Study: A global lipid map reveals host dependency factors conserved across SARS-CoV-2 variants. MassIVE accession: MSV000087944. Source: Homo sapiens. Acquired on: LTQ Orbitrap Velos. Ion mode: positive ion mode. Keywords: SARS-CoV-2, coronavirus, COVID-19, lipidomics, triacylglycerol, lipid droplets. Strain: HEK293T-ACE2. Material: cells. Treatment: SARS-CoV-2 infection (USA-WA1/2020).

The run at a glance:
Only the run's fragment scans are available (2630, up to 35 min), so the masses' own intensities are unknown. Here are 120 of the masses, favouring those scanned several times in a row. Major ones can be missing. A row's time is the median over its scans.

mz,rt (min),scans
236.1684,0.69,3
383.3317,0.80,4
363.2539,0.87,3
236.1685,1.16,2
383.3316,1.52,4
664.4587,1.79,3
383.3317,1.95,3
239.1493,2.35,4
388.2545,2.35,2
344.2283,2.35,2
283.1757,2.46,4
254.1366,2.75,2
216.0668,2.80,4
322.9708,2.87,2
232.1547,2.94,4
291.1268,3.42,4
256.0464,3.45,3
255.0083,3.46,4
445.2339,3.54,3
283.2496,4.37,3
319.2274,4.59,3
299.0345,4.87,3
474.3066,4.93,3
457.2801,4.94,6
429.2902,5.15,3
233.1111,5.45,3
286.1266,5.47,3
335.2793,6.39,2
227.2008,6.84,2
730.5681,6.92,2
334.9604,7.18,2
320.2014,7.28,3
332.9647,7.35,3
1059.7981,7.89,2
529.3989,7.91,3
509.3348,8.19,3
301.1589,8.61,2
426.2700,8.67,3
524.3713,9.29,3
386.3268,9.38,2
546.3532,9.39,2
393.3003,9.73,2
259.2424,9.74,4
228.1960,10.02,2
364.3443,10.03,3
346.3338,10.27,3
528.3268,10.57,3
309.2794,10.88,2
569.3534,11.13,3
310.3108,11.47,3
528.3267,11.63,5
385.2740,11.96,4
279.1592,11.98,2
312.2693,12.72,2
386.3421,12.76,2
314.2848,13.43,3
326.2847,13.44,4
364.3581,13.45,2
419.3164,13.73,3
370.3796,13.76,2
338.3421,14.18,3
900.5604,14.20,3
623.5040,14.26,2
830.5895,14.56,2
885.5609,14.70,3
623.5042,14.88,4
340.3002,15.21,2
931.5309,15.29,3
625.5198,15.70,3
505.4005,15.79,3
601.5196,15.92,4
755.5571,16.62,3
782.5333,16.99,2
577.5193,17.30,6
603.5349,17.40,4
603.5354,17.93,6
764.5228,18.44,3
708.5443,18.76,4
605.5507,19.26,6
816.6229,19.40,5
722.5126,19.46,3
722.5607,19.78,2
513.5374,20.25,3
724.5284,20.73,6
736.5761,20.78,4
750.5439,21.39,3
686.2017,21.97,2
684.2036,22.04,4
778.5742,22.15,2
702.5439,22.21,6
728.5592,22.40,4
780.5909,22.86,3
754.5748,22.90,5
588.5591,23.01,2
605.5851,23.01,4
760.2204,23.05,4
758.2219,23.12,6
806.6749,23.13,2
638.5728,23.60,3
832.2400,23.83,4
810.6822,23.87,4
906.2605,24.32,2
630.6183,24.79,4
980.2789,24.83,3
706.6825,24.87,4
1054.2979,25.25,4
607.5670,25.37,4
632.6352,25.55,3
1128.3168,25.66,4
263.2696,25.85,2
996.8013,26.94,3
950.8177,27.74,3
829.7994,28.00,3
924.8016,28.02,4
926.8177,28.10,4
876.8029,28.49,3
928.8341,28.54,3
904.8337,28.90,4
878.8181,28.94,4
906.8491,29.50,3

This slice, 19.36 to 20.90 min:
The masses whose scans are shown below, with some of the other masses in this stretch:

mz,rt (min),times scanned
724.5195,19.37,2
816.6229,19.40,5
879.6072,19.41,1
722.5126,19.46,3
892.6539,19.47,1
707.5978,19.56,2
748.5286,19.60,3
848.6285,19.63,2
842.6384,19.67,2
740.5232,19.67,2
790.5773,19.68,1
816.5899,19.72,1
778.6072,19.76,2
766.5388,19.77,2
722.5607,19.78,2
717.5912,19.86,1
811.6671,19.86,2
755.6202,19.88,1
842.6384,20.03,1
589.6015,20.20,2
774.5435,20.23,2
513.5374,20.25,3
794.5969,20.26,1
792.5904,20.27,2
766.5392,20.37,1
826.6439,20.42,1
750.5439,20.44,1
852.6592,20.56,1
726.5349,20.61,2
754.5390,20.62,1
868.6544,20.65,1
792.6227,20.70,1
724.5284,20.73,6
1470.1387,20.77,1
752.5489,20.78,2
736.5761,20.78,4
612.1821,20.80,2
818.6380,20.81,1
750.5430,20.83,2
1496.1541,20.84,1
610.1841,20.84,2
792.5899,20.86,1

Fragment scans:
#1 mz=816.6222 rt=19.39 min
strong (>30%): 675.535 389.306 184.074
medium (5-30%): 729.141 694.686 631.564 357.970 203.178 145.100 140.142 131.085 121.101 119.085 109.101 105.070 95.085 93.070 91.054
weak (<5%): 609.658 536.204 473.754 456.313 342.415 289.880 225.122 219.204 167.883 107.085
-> Fragments with one fitting formula: 131.085 C10H11+, 121.101 C9H13+, 119.085 C9H11+, 105.070 C8H9+, 93.070 C7H9+, 91.054 C7H7+. Formula: undetermined. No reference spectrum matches.

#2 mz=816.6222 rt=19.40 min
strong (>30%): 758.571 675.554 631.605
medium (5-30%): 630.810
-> Ion formula probably C44H87N3O8P+. This ion alone may not settle the call.

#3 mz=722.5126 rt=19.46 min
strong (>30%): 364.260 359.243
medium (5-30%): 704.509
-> Ion formula probably C41H73NO7P+.

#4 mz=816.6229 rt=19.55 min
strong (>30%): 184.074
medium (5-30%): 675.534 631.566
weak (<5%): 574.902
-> Ion formula probably C44H87N3O8P+. This ion alone may not settle the call. Confidence 0.82.
Peaks:
- m/z 675.534 C38H76O7P+
- m/z 631.566 C41H75O4+
- m/z 184.074 C5H15NO4P+

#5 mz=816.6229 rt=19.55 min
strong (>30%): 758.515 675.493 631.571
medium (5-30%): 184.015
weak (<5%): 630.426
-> Ion formula probably C44H87N3O8P+. This ion alone may not settle the call.

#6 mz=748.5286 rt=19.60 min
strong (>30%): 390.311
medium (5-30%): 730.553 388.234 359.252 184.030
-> Ion formula probably C43H75NO7P+. A better scan would help confirm this.

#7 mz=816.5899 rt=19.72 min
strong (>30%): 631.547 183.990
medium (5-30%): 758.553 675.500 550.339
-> Ion formula probably C48H83NO7P+. A better scan would help confirm this. Much of the strong signal is not assigned to this ion.

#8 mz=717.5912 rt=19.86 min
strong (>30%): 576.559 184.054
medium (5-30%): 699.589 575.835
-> Composition C40H82N2O6P+; not identified further. A better scan would help confirm this.

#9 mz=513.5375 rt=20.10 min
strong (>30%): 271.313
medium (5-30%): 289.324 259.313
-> Likely inorganic or metal-containing ion. A better scan would help confirm this. Confidence 0.78.

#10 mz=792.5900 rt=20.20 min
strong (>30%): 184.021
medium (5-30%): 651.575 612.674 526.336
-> Ion formula probably C46H83NO7P+. A better scan would help confirm this. Much of the strong signal is not assigned to this ion.

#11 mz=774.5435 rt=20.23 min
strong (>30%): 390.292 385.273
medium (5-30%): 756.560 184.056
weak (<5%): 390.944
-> Composition C45H77NO7P+; not identified further. Confidence 0.97. Class: Glycerophospholipids. A better scan would help confirm this.

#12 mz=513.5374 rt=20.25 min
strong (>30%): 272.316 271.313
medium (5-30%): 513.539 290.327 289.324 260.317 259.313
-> Likely inorganic or metal-containing ion. A better scan would help confirm this. Confidence 0.78.

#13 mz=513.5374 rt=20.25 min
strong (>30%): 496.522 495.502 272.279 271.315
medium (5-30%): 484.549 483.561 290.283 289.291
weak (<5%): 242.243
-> Likely inorganic or metal-containing ion. A better scan would help confirm this. Confidence 0.78.

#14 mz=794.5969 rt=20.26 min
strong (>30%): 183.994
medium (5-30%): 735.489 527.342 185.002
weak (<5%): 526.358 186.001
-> Ion formula probably C46H83NO7P+. The selected precursor is its M+2 isotope peak.

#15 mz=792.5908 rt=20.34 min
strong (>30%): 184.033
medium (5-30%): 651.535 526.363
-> Ion formula probably C46H83NO7P+. Much of the strong signal is not assigned to this ion.

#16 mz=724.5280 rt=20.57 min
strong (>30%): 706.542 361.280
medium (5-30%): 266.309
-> Composition C41H75NO7P+; not identified further. A better scan would help confirm this.

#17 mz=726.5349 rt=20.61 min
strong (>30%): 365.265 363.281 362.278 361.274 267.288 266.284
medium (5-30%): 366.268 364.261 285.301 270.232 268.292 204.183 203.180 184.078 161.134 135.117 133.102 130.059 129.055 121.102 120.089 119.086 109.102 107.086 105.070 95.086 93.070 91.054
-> Composition C41H75NO7P+; not identified further. The selected precursor is its M+2 isotope peak. Confidence 0.92.

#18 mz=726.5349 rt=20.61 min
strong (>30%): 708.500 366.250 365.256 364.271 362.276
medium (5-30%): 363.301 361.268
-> Ion formula probably C41H75NO7P+. The selected precursor is its M+2 isotope peak.

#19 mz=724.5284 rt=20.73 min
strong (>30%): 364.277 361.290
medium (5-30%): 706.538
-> Ion formula probably C41H75NO7P+. A better scan would help confirm this. Confidence 0.71.
Peaks:
- m/z 361.290 C27H37+

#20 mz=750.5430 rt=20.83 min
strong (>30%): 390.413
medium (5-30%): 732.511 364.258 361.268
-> Ion formula probably C43H77NO7P+.

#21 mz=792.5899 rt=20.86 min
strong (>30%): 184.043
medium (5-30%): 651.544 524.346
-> Tentatively the lipid PC 38:4 (C46H84NO8P, [M+H-H2O]+). Confidence 0.66.

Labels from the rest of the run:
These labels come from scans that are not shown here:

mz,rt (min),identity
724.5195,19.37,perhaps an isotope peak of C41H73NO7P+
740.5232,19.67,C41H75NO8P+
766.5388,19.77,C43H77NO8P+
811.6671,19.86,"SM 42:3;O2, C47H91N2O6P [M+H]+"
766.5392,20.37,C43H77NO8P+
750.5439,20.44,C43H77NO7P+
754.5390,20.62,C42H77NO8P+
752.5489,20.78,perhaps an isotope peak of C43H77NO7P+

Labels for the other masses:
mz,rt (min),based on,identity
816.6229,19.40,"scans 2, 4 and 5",tentatively C44H87N3O8P+
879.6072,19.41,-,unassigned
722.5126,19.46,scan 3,tentatively C41H73NO7P+
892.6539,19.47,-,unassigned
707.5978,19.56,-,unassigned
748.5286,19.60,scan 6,tentatively C43H75NO7P+
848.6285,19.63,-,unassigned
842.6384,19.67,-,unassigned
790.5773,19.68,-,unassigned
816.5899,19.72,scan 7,tentatively C48H83NO7P+ (the spectrum may be mixed)
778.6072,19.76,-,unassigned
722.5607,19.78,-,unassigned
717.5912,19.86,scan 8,probably C40H82N2O6P+
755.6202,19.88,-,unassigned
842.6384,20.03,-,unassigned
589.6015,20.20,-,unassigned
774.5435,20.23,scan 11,probably C45H77NO7P+
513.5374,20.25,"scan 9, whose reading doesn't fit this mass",unassigned
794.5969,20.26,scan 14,perhaps an isotope peak of C46H83NO7P+
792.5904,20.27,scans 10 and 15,tentatively C46H83NO7P+ (the spectrum may be mixed)
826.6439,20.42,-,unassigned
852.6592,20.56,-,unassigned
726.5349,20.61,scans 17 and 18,perhaps an isotope peak of C41H75NO7P+
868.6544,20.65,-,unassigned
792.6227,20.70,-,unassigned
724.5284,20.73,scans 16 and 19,probably C41H75NO7P+
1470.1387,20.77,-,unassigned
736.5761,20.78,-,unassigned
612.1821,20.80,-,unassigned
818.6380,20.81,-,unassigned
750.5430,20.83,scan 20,tentatively C43H77NO7P+
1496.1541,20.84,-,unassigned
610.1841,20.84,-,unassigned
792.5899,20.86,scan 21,"tentatively PC 38:4, C46H84NO8P [M+H-H2O]+"